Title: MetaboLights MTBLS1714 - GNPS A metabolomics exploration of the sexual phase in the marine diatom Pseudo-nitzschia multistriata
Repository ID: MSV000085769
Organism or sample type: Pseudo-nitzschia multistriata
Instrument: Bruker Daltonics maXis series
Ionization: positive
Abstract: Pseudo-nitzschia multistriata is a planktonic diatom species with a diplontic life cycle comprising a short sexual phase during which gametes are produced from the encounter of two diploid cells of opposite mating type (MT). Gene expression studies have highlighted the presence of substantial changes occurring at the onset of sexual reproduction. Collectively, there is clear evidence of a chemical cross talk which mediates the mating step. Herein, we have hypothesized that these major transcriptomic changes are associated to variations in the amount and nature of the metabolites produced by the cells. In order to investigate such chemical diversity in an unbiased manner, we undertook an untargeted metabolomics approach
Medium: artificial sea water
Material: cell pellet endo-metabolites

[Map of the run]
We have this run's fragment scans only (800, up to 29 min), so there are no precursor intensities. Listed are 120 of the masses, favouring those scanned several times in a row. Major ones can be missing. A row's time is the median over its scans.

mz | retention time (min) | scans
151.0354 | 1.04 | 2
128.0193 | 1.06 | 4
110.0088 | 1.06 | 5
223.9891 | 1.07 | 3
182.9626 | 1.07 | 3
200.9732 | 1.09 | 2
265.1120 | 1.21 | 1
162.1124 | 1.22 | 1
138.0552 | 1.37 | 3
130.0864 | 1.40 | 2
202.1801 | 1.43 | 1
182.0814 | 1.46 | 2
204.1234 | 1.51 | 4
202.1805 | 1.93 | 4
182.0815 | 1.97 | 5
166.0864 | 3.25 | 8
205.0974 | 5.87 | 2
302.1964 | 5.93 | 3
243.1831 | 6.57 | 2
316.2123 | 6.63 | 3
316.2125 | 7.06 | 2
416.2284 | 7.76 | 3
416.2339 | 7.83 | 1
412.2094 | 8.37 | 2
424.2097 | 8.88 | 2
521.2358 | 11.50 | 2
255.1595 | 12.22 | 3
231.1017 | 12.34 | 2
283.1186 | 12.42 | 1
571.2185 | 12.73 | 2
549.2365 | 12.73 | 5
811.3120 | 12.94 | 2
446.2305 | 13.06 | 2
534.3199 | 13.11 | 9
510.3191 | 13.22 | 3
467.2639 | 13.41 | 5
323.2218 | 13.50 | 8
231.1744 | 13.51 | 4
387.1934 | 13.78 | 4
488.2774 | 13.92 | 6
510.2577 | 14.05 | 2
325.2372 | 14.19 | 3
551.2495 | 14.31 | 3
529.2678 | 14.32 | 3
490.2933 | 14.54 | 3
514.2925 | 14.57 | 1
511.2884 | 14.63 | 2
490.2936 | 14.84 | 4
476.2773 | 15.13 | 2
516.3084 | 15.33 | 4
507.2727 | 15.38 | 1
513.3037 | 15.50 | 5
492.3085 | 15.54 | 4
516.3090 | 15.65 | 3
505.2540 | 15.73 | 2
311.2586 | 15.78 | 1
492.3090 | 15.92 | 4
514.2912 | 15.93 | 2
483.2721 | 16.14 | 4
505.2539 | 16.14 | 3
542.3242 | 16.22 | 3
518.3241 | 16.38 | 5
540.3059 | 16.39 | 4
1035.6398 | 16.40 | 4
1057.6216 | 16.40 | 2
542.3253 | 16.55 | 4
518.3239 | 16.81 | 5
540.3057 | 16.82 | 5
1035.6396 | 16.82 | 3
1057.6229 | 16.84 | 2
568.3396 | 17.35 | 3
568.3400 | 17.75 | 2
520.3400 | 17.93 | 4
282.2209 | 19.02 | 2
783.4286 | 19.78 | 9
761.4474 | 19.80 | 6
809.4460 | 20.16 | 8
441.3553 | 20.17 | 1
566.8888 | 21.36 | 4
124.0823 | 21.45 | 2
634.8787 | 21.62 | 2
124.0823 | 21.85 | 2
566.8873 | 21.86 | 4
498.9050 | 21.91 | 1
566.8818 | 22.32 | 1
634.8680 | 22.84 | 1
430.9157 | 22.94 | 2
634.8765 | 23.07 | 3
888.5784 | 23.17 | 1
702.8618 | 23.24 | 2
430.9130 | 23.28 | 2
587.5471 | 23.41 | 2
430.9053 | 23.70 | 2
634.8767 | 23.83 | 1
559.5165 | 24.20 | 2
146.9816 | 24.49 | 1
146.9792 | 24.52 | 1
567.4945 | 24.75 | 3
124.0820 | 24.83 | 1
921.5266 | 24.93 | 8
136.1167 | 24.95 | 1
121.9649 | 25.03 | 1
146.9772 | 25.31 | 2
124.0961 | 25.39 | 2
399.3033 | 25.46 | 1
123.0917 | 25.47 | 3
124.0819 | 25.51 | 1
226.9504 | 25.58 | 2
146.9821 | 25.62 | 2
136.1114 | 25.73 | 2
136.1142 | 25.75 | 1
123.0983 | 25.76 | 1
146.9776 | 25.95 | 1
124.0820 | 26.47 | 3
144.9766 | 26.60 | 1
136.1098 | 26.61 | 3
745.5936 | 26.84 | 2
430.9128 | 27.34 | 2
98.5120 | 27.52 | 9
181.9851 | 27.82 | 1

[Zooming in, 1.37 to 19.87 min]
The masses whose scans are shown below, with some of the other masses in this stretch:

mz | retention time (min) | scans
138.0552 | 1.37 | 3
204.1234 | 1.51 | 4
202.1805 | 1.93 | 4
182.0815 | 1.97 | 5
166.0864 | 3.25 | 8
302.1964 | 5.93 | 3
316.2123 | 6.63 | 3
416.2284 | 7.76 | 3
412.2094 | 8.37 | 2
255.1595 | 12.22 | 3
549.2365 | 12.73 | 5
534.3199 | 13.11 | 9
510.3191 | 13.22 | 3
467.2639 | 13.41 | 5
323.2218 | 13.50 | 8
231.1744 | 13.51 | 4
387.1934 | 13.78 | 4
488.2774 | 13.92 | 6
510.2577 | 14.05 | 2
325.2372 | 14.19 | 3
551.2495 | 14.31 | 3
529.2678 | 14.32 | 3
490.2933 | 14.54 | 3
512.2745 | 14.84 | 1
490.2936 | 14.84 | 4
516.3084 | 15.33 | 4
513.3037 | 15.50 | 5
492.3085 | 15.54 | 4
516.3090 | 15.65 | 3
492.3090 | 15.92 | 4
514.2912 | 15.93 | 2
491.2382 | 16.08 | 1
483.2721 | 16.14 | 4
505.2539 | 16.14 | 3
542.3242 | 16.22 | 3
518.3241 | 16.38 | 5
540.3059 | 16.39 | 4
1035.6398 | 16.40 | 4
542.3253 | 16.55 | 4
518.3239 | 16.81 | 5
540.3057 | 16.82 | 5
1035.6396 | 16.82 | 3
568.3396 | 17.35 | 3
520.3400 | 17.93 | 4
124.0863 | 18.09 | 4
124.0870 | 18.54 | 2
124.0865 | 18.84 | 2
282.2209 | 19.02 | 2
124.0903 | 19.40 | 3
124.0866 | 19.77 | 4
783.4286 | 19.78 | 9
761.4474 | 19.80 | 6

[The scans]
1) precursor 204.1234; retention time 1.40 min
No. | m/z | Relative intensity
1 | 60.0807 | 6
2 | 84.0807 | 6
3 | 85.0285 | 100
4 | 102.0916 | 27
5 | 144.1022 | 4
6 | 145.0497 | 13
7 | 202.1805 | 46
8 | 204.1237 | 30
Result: Tentatively Acetylcarnitine, CC(=O)OC(CC(=O)O)C[N+](C)(C)C or a related isomer (C9H18NO4, [M]+).
Peaks:
  204.1237: C9H18NO4+ precursor
  145.0497: C6H9O4+ (C3H9N lost)
  144.1022: C7H14NO2+ (C2H4O2 lost)
  102.0916: C5H12NO+
  85.0285: C4H5O2+
  84.0807: C5H10N+
  60.0807: C3H10N+

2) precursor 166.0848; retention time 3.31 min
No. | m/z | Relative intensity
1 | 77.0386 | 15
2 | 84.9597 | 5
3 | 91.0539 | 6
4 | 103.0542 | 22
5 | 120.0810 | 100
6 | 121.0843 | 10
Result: Small ions: 120.0810 C8H10N+, 103.0542 C8H7+, 91.0539 C7H7+, 77.0386 C6H5+. Often a marker: 120.0810 (phenylalanine immonium); isomers are possible.

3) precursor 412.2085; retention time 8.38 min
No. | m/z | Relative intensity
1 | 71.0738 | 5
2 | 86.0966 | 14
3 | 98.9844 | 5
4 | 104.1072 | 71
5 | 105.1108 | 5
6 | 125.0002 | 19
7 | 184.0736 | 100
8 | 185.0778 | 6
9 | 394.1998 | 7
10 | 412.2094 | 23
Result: A weak lead: LPC 9:1;O, C17H34NO8P, [M+H]+.
Peaks:
  412.2094: C17H35NO8P+ precursor
  394.1998: C17H33NO7P+ (H2O lost)
  184.0736: C5H15NO4P+
  125.0002: C2H6O4P+
  104.1072: C5H14NO+
  98.9844: H4O4P+
  86.0966: C5H12N+

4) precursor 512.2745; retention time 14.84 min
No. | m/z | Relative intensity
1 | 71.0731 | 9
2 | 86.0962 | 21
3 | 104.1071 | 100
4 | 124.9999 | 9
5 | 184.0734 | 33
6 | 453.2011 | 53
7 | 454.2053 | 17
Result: Likely formula C24H44NO7P ([M+Na]+, ion C24H44NNaO7P+).
Peaks:
  453.2011: C21H35NaO7P+ (C3H9N lost)
  104.1071: C5H14NO+
  86.0962: C5H12N+

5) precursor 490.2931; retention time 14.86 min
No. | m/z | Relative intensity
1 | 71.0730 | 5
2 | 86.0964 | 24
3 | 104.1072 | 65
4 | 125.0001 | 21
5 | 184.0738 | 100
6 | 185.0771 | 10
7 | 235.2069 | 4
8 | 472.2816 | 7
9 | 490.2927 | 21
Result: Elutes with scan 4, and the two masses fit one molecule, C24H44NO7P, as [M+Na]+ there and [M+H]+ here. Fragments are those of a lysophosphatidylcholine. Mass fits LPC 16:3, C24H44NO7P, as [M+H]+.
Peaks:
  490.2927: C24H45NO7P+ precursor
  472.2816: C24H43NO6P+ (H2O lost)
  235.2069: C16H27O+
  184.0738: C5H15NO4P+
  125.0001: C2H6O4P+
  104.1072: C5H14NO+
  86.0964: C5H12N+

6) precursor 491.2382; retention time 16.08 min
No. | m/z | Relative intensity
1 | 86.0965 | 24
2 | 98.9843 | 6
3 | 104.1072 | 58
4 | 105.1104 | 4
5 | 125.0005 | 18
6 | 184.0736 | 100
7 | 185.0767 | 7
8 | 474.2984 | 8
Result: Small ions: 104.1072 C5H14NO+, 86.0965 C5H12N+. Often a marker: 104.1072 (choline); isomers are possible.

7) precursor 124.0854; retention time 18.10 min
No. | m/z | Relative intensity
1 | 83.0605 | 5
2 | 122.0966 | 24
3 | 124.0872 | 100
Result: Likely formula C6H9N3 ([M+H]+, ion C6H10N3+).

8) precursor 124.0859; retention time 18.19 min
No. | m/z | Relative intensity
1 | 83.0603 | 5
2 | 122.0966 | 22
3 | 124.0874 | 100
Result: Likely formula C6H9N3 ([M+H]+, ion C6H10N3+).

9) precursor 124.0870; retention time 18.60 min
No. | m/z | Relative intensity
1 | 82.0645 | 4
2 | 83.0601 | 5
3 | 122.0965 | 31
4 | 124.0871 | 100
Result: Likely formula C6H9N3 ([M+H]+, ion C6H10N3+).

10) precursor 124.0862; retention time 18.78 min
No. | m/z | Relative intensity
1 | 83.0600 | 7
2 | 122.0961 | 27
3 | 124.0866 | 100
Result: Best ion formula, uncertain: C6H10N3+.

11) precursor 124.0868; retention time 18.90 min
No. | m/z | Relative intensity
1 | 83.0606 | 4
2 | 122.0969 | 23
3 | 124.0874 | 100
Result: Best ion formula, uncertain: C6H10N3+.

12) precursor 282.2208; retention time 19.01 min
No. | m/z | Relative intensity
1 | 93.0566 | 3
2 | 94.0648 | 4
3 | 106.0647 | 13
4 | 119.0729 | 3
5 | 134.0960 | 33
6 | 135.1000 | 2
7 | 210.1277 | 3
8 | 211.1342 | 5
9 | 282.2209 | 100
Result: Tentatively N-phenyl-4-(2,4,4-trimethylpentan-2-yl)aniline, CC(C)(C)CC(C)(C)c1ccc(Nc2ccccc2)cc1 (C20H27N, [M+H]+).
Chance of each structure for C20H27N [M+H]+:
  0.56 N-phenyl-4-(2,4,4-trimethylpentan-2-yl)aniline, CC(C)(C)CC(C)(C)c1ccc(Nc2ccccc2)cc1
  0.10 DBDPA, CC(C)(C)c1ccc(Nc2ccc(C(C)(C)C)cc2)cc1
  0.06 4-(2-methylheptan-2-yl)-N-phenylaniline, CCCCCC(C)(C)c1ccc(Nc2ccccc2)cc1
  0.28 something else
Peaks:
  282.2209: C20H28N+ precursor
  210.1277: C15H16N+ (C5H12 lost)
  134.0960: C9H12N+
  119.0729: C8H9N+•
  106.0647: C7H8N+
  94.0648: C6H8N+
  93.0566: C6H7N+•

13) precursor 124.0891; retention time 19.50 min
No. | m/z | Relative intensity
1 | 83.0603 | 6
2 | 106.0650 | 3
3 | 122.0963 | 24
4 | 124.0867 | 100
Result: Likely formula C6H9N3 ([M+H]+, ion C6H10N3+).

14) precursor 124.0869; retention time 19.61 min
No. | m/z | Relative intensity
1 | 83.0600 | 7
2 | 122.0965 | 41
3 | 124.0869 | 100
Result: Best ion formula, uncertain: C6H10N3+.

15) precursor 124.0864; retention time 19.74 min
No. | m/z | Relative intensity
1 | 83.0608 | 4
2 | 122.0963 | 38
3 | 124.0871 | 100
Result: Likely formula C6H9N3 ([M+H]+, ion C6H10N3+).

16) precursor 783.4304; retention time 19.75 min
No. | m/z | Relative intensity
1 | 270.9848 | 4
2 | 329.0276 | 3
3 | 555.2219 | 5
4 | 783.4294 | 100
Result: Best ion formula, uncertain: C42H64NaO12+. This scan alone may not settle the call.
Peaks:
  783.4294: C42H64NaO12+ precursor
  555.2219: C28H36NaO10+

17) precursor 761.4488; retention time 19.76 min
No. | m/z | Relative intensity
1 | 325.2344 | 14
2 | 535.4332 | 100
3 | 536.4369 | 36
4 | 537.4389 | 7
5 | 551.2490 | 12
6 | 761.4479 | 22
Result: A weak lead: SQDG 28:0, C37H70O12S, [M+Na]+. This scan alone may not settle the call.
Peaks:
  761.4479: C37H70NaO12S+ precursor
  551.2490: C23H44NaO11S+
  325.2344: C17H34NaO4+

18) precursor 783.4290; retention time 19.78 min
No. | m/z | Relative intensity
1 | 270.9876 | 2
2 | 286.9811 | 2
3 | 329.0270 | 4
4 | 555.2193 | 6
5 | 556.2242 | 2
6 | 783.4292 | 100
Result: Elutes with scan 17, and the two masses fit one molecule, C37H70O12S, as [M+Na]+ there and [M+2Na-H]+ here. Without that clue: Best ion formula, uncertain: C42H64NaO12+. This scan alone may not settle the call.
Peaks:
  783.4292: C42H64NaO12+ precursor
  555.2193: C28H36NaO10+
  329.0270: C14H10NaO8+

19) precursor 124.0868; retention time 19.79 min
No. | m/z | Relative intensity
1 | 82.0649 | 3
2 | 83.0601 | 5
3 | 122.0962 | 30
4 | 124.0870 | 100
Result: Likely formula C6H9N3 ([M+H]+, ion C6H10N3+).

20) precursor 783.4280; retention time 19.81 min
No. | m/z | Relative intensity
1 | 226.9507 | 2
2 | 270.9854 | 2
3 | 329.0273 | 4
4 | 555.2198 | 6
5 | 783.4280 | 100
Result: Elutes with scan 17, and together they fit one molecule, C37H70O12S, as [M+Na]+ there and [M+2Na-H]+ here. Going by this scan only: Best ion formula, uncertain: C42H64NaO12+. This scan alone may not settle the call.
Peaks:
  783.4280: C42H64NaO12+ precursor
  555.2198: C28H36NaO10+
  329.0273: C14H10NaO8+

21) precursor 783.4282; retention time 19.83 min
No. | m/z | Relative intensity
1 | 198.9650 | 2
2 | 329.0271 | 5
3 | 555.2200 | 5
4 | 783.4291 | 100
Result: Elutes with scan 17, and together they fit one molecule, C37H70O12S, as [M+Na]+ there and [M+2Na-H]+ here. From this scan alone: Best ion formula, uncertain: C42H64NaO12+. This scan alone may not settle the call.
Peaks:
  783.4291: C42H64NaO12+ precursor
  555.2200: C28H36NaO10+
  329.0271: C14H10NaO8+

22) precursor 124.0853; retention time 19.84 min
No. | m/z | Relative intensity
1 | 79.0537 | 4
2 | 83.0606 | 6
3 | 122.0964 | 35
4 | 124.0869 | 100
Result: Likely formula C6H9N3 ([M+H]+, ion C6H10N3+).

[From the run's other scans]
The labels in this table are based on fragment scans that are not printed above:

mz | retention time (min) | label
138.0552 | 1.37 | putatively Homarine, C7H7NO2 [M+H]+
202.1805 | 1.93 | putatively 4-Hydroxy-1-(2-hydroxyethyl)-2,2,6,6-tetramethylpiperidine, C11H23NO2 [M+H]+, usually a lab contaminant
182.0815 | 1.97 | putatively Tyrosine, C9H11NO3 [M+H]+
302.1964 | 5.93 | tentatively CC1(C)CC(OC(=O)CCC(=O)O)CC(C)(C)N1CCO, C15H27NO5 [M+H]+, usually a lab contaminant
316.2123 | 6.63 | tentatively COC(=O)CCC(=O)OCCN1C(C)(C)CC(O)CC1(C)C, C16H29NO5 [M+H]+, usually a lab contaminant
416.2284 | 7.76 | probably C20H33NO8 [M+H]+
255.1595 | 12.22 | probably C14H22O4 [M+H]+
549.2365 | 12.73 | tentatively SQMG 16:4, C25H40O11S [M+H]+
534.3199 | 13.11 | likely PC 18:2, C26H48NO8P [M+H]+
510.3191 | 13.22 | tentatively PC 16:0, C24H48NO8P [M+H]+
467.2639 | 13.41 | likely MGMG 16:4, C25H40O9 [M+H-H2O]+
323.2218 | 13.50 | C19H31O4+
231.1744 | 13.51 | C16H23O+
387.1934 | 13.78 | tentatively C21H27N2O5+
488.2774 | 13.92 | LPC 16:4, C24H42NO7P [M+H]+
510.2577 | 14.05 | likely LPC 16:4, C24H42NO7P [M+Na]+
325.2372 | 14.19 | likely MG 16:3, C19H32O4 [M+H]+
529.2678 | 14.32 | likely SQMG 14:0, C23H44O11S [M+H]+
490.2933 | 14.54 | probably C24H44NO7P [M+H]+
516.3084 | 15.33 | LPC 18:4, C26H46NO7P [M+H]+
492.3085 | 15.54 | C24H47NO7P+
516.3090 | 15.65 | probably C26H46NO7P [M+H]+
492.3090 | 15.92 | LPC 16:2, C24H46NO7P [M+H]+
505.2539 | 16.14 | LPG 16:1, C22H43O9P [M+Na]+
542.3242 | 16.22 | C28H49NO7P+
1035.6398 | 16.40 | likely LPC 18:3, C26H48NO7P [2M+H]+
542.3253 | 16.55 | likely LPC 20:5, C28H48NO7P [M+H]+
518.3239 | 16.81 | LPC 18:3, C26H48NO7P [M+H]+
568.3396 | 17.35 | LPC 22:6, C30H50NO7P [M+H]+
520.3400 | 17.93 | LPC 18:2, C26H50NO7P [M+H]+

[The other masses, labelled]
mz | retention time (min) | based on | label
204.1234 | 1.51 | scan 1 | tentatively Acetylcarnitine or an isomer, C9H18NO4 [M]+
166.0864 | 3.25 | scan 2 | no label
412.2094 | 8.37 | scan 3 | tentatively LPC 9:1;O, C17H34NO8P [M+H]+
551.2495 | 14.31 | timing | probably [M+Na]+ of the molecule that gives 529.2678 (likely SQMG 14:0)
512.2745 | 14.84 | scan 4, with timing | probably [M+Na]+ of the molecule that gives 490.2936 (LPC 16:3)
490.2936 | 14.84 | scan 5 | LPC 16:3, C24H44NO7P [M+H]+
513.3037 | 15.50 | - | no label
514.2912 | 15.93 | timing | probably [M+Na]+ of the molecule that gives 492.3090 (LPC 16:2)
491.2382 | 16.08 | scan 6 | no label
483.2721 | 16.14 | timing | probably [M+H]+ of the molecule that gives 505.2539 (LPG 16:1)
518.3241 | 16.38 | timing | probably [M+H]+ of the molecule that gives 1035.6398 (likely LPC 18:3)
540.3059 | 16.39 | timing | probably [M+Na]+ of the molecule that gives 1035.6398 (likely LPC 18:3)
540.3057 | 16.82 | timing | probably [M+Na]+ of the molecule that gives 518.3239 (LPC 18:3)
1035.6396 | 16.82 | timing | probably [2M+H]+ of the molecule that gives 518.3239 (LPC 18:3)
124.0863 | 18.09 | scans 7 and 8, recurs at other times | probably C6H9N3 [M+H]+ (perhaps background, or a peak's tail)
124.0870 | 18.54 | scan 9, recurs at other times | probably C6H9N3 [M+H]+ (perhaps background, or a peak's tail)
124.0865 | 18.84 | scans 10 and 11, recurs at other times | tentatively C6H10N3+ (perhaps background, or a peak's tail)
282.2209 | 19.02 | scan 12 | tentatively N-phenyl-4-(2,4,4-trimethylpentan-2-yl)aniline, C20H27N [M+H]+, usually a lab contaminant
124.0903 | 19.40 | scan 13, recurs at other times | probably C6H9N3 [M+H]+ (perhaps background, or a peak's tail)
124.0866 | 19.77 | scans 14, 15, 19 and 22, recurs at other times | probably C6H9N3 [M+H]+ (perhaps background, or a peak's tail)
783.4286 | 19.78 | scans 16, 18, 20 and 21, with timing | tentatively C42H64NaO12+, though it may just be [M+2Na-H]+ of the molecule that gives 761.4474 (tentatively SQDG 28:0)
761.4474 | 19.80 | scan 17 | tentatively SQDG 28:0, C37H70O12S [M+Na]+

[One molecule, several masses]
- At 14.32 min, 2 masses probably come from one molecule, likely SQMG 14:0 (C23H44O11S): 529.2678 [M+H]+ and 551.2495 [M+Na]+.
- At 14.84 min, 2 masses probably come from one molecule, LPC 16:3 (C24H44NO7P): 490.2936 [M+H]+ and 512.2745 [M+Na]+.
- At 15.92 min, 2 masses probably come from one molecule, LPC 16:2 (C24H46NO7P): 492.3090 [M+H]+ and 514.2912 [M+Na]+.
- At 16.14 min, 2 masses probably come from one molecule, LPG 16:1 (C22H43O9P): 505.2539 [M+Na]+ and 483.2721 [M+H]+.
- At 16.40 min, 3 masses probably come from one molecule, likely LPC 18:3 (C26H48NO7P): 1035.6398 [2M+H]+, 518.3241 [M+H]+ and 540.3059 [M+Na]+.
- At 16.81 min, 3 masses probably come from one molecule, LPC 18:3 (C26H48NO7P): 518.3239 [M+H]+, 540.3057 [M+Na]+ and 1035.6396 [2M+H]+.